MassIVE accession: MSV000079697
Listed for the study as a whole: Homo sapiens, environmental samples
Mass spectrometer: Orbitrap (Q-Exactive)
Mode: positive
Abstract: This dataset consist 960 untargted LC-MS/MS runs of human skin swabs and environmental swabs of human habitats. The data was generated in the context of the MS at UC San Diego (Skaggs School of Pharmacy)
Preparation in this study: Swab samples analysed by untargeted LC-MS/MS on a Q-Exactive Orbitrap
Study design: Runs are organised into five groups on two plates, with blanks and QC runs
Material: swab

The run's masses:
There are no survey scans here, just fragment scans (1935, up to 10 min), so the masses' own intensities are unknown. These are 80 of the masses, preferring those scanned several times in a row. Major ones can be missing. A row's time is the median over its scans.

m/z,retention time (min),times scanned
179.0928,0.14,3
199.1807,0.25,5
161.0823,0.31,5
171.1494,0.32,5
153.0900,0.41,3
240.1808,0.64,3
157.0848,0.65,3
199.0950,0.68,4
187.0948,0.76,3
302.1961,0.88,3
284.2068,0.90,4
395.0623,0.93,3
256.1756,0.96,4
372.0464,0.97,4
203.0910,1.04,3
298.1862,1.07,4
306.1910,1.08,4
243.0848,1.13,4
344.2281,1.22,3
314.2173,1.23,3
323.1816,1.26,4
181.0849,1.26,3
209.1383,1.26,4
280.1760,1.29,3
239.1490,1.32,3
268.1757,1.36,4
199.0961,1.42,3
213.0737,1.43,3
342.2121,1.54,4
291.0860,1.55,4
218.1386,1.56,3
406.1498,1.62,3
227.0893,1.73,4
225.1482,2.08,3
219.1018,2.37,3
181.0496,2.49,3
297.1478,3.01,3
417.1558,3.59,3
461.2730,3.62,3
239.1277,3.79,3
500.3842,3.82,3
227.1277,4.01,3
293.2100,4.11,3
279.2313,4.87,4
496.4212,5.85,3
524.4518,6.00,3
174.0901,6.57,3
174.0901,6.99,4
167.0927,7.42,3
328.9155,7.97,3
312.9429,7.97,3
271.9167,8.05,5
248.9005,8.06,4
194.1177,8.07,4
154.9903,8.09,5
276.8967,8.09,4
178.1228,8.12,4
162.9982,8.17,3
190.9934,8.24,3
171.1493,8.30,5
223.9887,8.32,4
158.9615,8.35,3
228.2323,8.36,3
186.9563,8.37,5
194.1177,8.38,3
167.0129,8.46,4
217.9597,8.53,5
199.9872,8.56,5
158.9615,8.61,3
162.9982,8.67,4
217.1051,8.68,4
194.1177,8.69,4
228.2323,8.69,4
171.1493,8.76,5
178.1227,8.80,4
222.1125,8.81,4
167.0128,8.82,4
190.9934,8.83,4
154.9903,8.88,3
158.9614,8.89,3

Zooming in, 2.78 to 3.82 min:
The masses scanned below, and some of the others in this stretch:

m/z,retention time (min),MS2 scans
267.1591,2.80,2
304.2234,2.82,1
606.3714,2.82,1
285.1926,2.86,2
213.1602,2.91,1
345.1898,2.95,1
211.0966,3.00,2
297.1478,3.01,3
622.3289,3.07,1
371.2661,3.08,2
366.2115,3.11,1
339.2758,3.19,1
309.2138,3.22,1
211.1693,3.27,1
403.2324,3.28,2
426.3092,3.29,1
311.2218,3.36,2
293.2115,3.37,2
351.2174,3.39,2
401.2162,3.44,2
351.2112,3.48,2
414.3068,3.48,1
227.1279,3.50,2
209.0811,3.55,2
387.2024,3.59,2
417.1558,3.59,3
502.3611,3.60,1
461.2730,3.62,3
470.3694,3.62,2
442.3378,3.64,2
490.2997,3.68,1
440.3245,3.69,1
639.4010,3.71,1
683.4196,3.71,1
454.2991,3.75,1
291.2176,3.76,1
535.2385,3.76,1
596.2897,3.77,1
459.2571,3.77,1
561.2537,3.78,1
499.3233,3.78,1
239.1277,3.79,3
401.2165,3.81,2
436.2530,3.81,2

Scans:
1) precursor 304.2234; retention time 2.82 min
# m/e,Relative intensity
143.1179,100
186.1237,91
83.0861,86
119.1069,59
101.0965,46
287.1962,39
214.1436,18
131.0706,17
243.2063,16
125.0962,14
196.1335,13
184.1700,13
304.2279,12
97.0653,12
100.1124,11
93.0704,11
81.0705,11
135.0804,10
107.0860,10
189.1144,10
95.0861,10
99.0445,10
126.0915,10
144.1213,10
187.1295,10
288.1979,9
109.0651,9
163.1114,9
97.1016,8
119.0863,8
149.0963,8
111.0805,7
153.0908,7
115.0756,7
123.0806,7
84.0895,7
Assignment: Ion C14H30N3O4+, likely [M+H]+ of C14H29N3O4; structure open. Confidence 0.87.
Annotated peaks:
- m/z 81.0705 C6H9+
- m/z 83.0861 C6H11+
- m/z 93.0704 C7H9+
- m/z 95.0861 C7H11+
- m/z 97.0653 C6H9O+
- m/z 97.1016 C7H13+
- m/z 99.0445 C5H7O2+
- m/z 100.1124 C6H14N+
- m/z 101.0965 C6H13O+
- m/z 107.0860 C8H11+
- m/z 109.0651 C7H9O+
- m/z 111.0805 C7H11O+
- m/z 115.0756 C6H11O2+
- m/z 119.0863 C9H11+
- m/z 119.1069 C6H15O2+
- m/z 123.0806 C8H11O+
- m/z 125.0962 C8H13O+
- m/z 126.0915 C7H12NO+
- m/z 131.0706 C6H11O3+
- m/z 135.0804 C9H11O+
- m/z 143.1179 C7H15N2O+
- m/z 149.0963 C10H13O+
- m/z 153.0908 C9H13O2+
- m/z 163.1114 C11H15O+
- m/z 184.1700 C11H22NO+
- m/z 186.1237 C8H16N3O2+
- m/z 189.1144 C12H15NO+•
- m/z 196.1335 C11H18NO2+
- m/z 214.1436 C11H20NO3+ loss of C3H10N2O
- m/z 243.2063 C13H27N2O2+ loss of CH3NO2
- m/z 287.1962 C14H27N2O4+ loss of NH3

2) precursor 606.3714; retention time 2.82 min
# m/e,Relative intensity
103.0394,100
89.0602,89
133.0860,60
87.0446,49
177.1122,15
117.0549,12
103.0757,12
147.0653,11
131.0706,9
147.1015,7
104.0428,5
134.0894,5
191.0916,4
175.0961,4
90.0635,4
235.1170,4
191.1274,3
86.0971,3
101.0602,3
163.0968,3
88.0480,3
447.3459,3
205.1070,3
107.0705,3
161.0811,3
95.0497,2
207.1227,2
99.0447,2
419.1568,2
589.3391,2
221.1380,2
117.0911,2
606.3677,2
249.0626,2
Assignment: Ion C26H56NO14+, likely [M+NH4]+ of C26H52O14; structure open. Confidence 0.97.
Annotated peaks:
- m/z 87.0446 C4H7O2+
- m/z 89.0602 C4H9O2+
- m/z 103.0394 C4H7O3+
- m/z 103.0757 C5H11O2+
- m/z 117.0549 C5H9O3+
- m/z 131.0706 C6H11O3+
- m/z 147.0653 C6H11O4+
- m/z 147.1015 C7H15O3+
- m/z 175.0961 C8H15O4+
- m/z 191.0916 C8H15O5+
- m/z 606.3677 precursor
Candidates for C26H52O14 [M+NH4]+, with the chance of each:
- 0.11 CCOC(=O)COCCOCCOCCOCCOCCOCCOCCOCCOCCOCCOCCO (in silico)
- 0.06 COC(=O)CCOCCOCCOCCOCCOCCOCCOCCOCCOCCOCCOCCO
- 0.83 not listed

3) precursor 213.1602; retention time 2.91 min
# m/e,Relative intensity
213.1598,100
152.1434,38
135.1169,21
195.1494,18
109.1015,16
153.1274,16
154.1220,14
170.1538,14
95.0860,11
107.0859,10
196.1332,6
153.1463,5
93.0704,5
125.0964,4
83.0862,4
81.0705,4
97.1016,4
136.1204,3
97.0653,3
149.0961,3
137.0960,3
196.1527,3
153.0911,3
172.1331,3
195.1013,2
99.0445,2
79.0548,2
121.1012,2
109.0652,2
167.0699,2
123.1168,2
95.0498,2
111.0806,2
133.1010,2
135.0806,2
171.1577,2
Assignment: Ion C11H21N2O2+, likely [M+H]+ of C11H20N2O2; structure open. Confidence 0.95.
Annotated peaks:
- m/z 79.0548 C6H7+
- m/z 81.0705 C6H9+
- m/z 83.0862 C6H11+
- m/z 93.0704 C7H9+
- m/z 95.0498 C6H7O+
- m/z 95.0860 C7H11+
- m/z 97.0653 C6H9O+
- m/z 97.1016 C7H13+
- m/z 99.0445 C5H7O2+
- m/z 107.0859 C8H11+
- m/z 109.0652 C7H9O+
- m/z 109.1015 C8H13+
- m/z 111.0806 C7H11O+
- m/z 121.1012 C9H13+ loss of C2H8N2O2
- m/z 123.1168 C9H15+ loss of C2H6N2O2
- m/z 125.0964 C8H13O+ loss of C3H8N2O
- m/z 135.0806 C9H11O+
- m/z 135.1169 C10H15+ loss of CH6N2O2
- m/z 137.0960 C9H13O+ loss of C2H8N2O
- m/z 149.0961 C10H13O+
- m/z 152.1434 C10H18N+ loss of CH3NO2
- m/z 153.0911 C9H13O2+ loss of C2H8N2
- m/z 153.1274 C10H17O+ loss of CH4N2O
- m/z 154.1220 C9H16NO+ loss of C2H5NO
- m/z 170.1538 C10H20NO+ loss of HNCO
- m/z 172.1331 C9H18NO2+ loss of C2H3N
- m/z 195.1494 C11H19N2O+ loss of H2O
- m/z 196.1332 C11H18NO2+ loss of NH3
- m/z 213.1598 precursor
Candidates for C11H20N2O2 [M+H]+, with the chance of each:
- 0.26 4-methyl-5-(6-oxoheptyl)imidazolidin-2-one, CC(=O)CCCCCC1NC(=O)NC1C
- 0.74 not listed

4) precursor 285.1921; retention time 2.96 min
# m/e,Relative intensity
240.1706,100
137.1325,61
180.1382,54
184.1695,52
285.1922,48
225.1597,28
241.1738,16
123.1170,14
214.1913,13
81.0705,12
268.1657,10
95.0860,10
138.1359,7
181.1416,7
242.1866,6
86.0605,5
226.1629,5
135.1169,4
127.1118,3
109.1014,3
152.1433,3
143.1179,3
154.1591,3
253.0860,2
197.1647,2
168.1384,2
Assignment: Formula C13H24N4O3 ([M+H]+), rings plus double bonds: 4. No structure assigned.
Annotated peaks:
- m/z 81.0705 C6H9+
- m/z 86.0605 C4H8NO+
- m/z 95.0860 C7H11+
- m/z 123.1170 C9H15+
- m/z 137.1325 C10H17+
- m/z 180.1382 C11H18NO+
- m/z 184.1695 C11H22NO+
- m/z 214.1913 C11H24N3O+ loss of C2HNO2
- m/z 225.1597 C12H21N2O2+ loss of CH4N2O
- m/z 240.1706 C12H22N3O2+ loss of CH3NO
- m/z 242.1866 C12H24N3O2+ loss of HNCO
- m/z 268.1657 C13H22N3O3+ loss of NH3
- m/z 285.1922 precursor

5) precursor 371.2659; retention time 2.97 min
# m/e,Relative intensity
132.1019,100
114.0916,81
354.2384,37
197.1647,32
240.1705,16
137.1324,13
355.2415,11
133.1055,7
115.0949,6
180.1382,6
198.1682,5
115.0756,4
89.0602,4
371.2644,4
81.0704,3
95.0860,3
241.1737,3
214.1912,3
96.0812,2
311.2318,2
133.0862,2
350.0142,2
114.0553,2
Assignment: Ion C18H35N4O4+, likely [M+H]+ of C18H34N4O4; structure open. Confidence 0.73.
Annotated peaks:
- m/z 114.0916 C6H12NO+
- m/z 115.0756 C6H11O2+
- m/z 132.1019 C6H14NO2+
- m/z 137.1324 C10H17+
- m/z 180.1382 C11H18NO+
- m/z 197.1647 C11H21N2O+
- m/z 240.1705 C12H22N3O2+
- m/z 354.2384 C18H32N3O4+ loss of NH3
- m/z 371.2644 precursor

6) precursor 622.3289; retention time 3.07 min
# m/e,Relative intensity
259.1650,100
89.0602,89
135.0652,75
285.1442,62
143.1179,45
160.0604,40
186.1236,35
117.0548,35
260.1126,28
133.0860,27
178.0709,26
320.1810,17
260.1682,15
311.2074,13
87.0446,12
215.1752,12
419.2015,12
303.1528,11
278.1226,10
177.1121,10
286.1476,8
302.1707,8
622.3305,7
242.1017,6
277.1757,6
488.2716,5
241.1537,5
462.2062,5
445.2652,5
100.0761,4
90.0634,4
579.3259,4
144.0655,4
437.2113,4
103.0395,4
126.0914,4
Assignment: By mass alone: 117.0548 C5H9O3+, 89.0602 C4H9O2+, 87.0446 C4H7O2+.

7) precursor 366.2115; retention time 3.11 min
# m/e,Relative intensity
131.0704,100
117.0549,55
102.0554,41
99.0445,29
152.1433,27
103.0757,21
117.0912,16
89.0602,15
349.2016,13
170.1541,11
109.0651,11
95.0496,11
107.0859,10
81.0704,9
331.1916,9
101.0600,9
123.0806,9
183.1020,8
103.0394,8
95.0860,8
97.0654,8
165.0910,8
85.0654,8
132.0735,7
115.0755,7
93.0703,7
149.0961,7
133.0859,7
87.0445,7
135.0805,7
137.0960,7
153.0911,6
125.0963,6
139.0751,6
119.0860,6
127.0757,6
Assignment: Candidate ion formulas, none certain: C16H32NO8+, score 0.72; C20H32NO3S+, score 0.12. Under C16H32NO8+: assigned ions: 183.1020 C10H15O3+, 170.1541 C10H20NO+, 165.0910 C10H13O2+, 153.0911 C9H13O2+, 152.1433 C10H18N+, 149.0961 C10H13O+, 139.0751 C8H11O2+, 137.0960 C9H13O+, 135.0805 C9H11O+, 131.0704 C6H11O3+, 127.0757 C7H11O2+, 125.0963 C8H13O+, 123.0806 C8H11O+, 119.0860 C9H11+, 117.0912 C6H13O2+, 117.0549 C5H9O3+, 115.0755 C6H11O2+, 109.0651 C7H9O+, 107.0859 C8H11+, 103.0757 C5H11O2+, 103.0394 C4H7O3+, 101.0600 C5H9O2+, 99.0445 C5H7O2+, 97.0654 C6H9O+, 95.0860 C7H11+, 95.0496 C6H7O+, 93.0703 C7H9+, 89.0602 C4H9O2+, 87.0445 C4H7O2+, 85.0654 C5H9O+, 81.0704 C6H9+.

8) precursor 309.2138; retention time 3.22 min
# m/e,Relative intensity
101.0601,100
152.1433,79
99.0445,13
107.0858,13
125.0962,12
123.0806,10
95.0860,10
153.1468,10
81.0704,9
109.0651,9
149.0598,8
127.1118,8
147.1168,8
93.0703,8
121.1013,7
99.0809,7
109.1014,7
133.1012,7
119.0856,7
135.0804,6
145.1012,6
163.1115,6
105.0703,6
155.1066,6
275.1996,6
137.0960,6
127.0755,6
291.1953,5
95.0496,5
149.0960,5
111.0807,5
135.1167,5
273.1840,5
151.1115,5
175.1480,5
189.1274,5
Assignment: By mass alone: 152.1433 C10H18N+, 111.0807 C7H11O+, 109.1014 C8H13+, 109.0651 C7H9O+, 107.0858 C8H11+, 105.0703 C8H9+, 101.0601 C5H9O2+, 99.0809 C6H11O+, 99.0445 C5H7O2+, 95.0860 C7H11+, 95.0496 C6H7O+, 93.0703 C7H9+, 81.0704 C6H9+.

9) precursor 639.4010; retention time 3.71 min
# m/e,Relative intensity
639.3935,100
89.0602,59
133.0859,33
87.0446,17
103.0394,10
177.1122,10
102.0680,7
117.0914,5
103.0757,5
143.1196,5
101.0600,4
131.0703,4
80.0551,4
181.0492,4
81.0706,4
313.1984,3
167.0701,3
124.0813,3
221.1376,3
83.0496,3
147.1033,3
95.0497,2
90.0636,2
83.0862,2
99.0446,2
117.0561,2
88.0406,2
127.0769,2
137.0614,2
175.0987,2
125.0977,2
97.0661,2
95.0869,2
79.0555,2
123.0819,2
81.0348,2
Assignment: By mass alone: 117.0914 C6H13O2+, 103.0757 C5H11O2+, 103.0394 C4H7O3+, 101.0600 C5H9O2+, 89.0602 C4H9O2+, 87.0446 C4H7O2+, 81.0706 C6H9+.

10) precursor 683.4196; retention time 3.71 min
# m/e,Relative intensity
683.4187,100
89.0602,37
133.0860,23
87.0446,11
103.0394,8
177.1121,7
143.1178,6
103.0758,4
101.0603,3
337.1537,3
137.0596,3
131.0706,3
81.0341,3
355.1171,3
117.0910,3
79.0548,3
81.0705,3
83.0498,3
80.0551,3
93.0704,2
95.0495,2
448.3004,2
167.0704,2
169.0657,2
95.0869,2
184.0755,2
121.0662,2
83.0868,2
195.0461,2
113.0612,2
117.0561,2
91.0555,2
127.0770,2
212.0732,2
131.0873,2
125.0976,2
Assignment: By mass alone: 131.0706 C6H11O3+, 103.0758 C5H11O2+, 103.0394 C4H7O3+, 101.0603 C5H9O2+, 95.0495 C6H7O+, 93.0704 C7H9+, 89.0602 C4H9O2+, 87.0446 C4H7O2+, 83.0498 C5H7O+, 81.0705 C6H9+, 81.0341 C5H5O+, 79.0548 C6H7+.

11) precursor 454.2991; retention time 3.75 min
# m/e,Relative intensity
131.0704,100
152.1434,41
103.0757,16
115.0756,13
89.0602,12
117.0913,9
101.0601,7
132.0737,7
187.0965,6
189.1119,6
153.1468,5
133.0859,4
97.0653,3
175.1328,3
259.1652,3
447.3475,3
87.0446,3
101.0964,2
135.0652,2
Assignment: Tentative composition C21H44NO9+. Confidence 0.54.
Annotated peaks:
- m/z 89.0602 C4H9O2+
- m/z 101.0601 C5H9O2+
- m/z 103.0757 C5H11O2+
- m/z 115.0756 C6H11O2+
- m/z 117.0913 C6H13O2+
- m/z 131.0704 C6H11O3+
- m/z 152.1434 C10H18N+
- m/z 187.0965 C9H15O4+
- m/z 189.1119 C9H17O4+

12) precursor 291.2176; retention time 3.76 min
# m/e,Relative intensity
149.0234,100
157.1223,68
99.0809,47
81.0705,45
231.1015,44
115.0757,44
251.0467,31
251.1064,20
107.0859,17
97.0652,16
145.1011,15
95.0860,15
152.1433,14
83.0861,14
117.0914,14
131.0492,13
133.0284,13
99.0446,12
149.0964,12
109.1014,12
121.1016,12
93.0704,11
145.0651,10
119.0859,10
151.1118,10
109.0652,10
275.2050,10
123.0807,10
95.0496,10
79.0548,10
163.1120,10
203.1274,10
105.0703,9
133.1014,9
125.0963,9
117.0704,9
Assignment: Ion C15H31O5+, likely [M+H]+ of C15H30O5; structure open. A better scan would help confirm this. Confidence 0.72.
Annotated peaks:
- m/z 79.0548 C6H7+
- m/z 81.0705 C6H9+
- m/z 83.0861 C6H11+
- m/z 93.0704 C7H9+
- m/z 95.0496 C6H7O+
- m/z 95.0860 C7H11+
- m/z 97.0652 C6H9O+
- m/z 99.0446 C5H7O2+
- m/z 99.0809 C6H11O+
- m/z 105.0703 C8H9+
- m/z 107.0859 C8H11+
- m/z 109.0652 C7H9O+
- m/z 109.1014 C8H13+
- m/z 115.0757 C6H11O2+
- m/z 117.0704 C9H9+
- m/z 117.0914 C6H13O2+
- m/z 119.0859 C9H11+
- m/z 121.1016 C9H13+
- m/z 123.0807 C8H11O+
- m/z 125.0963 C8H13O+
- m/z 145.1011 C11H13+
- m/z 149.0964 C10H13O+
- m/z 151.1118 C10H15O+
- m/z 157.1223 C9H17O2+
- m/z 203.1274 C10H19O4+ loss of C5H12O

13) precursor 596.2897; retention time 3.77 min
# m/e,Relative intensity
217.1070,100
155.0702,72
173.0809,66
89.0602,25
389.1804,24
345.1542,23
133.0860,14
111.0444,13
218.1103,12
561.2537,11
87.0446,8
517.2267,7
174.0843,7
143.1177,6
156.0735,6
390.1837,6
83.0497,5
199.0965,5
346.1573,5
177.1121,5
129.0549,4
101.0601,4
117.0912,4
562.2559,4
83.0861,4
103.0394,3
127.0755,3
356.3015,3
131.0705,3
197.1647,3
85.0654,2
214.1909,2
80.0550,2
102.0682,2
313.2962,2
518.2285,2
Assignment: Ion C26H46NO14+, likely [M+NH4]+ of C26H42O14; structure open. Confidence 0.89. Class: Carboxylic acids and derivatives.
Annotated peaks:
- m/z 83.0497 C5H7O+
- m/z 87.0446 C4H7O2+
- m/z 89.0602 C4H9O2+
- m/z 101.0601 C5H9O2+
- m/z 111.0444 C6H7O2+
- m/z 117.0912 C6H13O2+
- m/z 129.0549 C6H9O3+
- m/z 155.0702 C8H11O3+
- m/z 173.0809 C8H13O4+
- m/z 199.0965 C10H15O4+
- m/z 217.1070 C10H17O5+
- m/z 345.1542 C16H25O8+
- m/z 389.1804 C18H29O9+
- m/z 517.2267 C24H37O12+
- m/z 561.2537 C26H41O13+ loss of H2O + NH3
Candidates for C26H42O14 [M+NH4]+, with the chance of each:
- 0.19 O=C(O)CCCCC(=O)OCCOCCOC(=O)CCCCC(=O)OCCOCCOC(=O)CCCCC(=O)O (in silico)
- 0.81 not listed

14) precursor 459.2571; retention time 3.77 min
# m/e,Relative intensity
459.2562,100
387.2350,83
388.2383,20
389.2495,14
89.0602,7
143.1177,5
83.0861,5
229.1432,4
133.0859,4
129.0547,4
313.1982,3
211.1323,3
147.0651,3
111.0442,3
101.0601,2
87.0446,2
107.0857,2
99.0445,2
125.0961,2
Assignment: By mass alone: 89.0602 C4H9O2+, 83.0861 C6H11+.

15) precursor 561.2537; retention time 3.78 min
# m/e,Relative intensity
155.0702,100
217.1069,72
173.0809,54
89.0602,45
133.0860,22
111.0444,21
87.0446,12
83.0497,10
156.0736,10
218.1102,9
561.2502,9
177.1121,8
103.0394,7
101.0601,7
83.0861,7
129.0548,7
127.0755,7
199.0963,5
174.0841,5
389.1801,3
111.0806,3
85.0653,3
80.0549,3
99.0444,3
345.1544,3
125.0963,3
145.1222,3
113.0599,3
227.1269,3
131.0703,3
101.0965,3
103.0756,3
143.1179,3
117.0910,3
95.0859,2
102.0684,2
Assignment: Appears at about the same time as scan 13, and the two masses fit one molecule, C26H42O14, as [M+NH4]+ there and [M+H-H2O]+ here. That would make the ion C26H41O13+.
Annotated peaks:
- m/z 83.0497 C5H7O+
- m/z 83.0861 C6H11+
- m/z 87.0446 C4H7O2+
- m/z 89.0602 C4H9O2+
- m/z 101.0601 C5H9O2+
- m/z 103.0394 C4H7O3+
- m/z 111.0444 C6H7O2+
- m/z 127.0755 C7H11O2+
- m/z 129.0548 C6H9O3+
- m/z 155.0702 C8H11O3+
- m/z 173.0809 C8H13O4+
- m/z 199.0963 C10H15O4+
- m/z 217.1069 C10H17O5+
- m/z 561.2502 precursor

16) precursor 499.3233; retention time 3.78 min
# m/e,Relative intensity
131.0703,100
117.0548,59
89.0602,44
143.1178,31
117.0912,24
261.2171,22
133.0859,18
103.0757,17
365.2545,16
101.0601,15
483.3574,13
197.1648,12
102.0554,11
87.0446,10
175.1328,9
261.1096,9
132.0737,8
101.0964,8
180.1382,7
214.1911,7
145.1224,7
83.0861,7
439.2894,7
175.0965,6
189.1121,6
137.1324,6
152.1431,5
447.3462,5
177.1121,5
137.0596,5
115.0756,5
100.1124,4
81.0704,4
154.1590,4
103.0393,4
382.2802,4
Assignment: By mass alone: 152.1431 C10H18N+, 137.1324 C10H17+, 117.0548 C5H9O3+, 103.0757 C5H11O2+, 102.0554 C4H8NO2+, 101.0964 C6H13O+, 101.0601 C5H9O2+, 89.0602 C4H9O2+, 87.0446 C4H7O2+, 83.0861 C6H11+.

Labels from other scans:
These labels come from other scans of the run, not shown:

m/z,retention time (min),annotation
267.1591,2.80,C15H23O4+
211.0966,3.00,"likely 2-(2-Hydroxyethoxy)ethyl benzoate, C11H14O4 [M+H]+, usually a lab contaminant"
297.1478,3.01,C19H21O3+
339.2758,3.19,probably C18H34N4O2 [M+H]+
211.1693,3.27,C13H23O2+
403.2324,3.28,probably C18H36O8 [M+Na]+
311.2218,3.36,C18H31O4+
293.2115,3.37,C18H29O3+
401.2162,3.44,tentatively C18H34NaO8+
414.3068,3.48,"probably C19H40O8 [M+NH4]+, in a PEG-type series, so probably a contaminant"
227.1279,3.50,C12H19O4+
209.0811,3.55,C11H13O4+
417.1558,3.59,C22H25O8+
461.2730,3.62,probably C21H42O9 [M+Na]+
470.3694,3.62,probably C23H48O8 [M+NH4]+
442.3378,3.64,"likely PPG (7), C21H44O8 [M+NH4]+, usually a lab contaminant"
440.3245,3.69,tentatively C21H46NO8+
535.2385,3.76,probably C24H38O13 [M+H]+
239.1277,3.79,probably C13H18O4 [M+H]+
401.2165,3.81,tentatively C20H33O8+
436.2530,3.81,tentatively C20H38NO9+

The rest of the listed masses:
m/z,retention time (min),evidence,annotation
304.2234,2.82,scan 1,probably C14H29N3O4 [M+H]+
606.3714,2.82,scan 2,probably C26H52O14 [M+NH4]+
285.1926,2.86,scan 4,probably C13H24N4O3 [M+H]+
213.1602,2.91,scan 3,probably C11H20N2O2 [M+H]+
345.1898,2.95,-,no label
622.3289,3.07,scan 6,no label
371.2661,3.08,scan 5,probably C18H34N4O4 [M+H]+
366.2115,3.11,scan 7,no label
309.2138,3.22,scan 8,no label
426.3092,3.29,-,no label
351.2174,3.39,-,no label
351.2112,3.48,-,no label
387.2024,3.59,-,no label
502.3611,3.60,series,"likely a PEG-type polymer or detergent, in a series 44.026 Da apart in neutral mass"
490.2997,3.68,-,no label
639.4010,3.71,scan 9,no label
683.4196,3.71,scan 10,no label
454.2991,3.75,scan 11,tentatively C21H44NO9+
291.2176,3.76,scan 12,probably C15H30O5 [M+H]+
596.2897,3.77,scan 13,probably C26H42O14 [M+NH4]+
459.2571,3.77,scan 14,no label
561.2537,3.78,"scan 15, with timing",probably [M+H-H2O]+ of the molecule that gives 596.2897 (C26H42O14)
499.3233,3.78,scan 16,no label

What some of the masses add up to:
- At 3.77 min, 2 masses probably come from one molecule, C26H42O14: 596.2897 [M+NH4]+ and 561.2537 [M+H-H2O]+.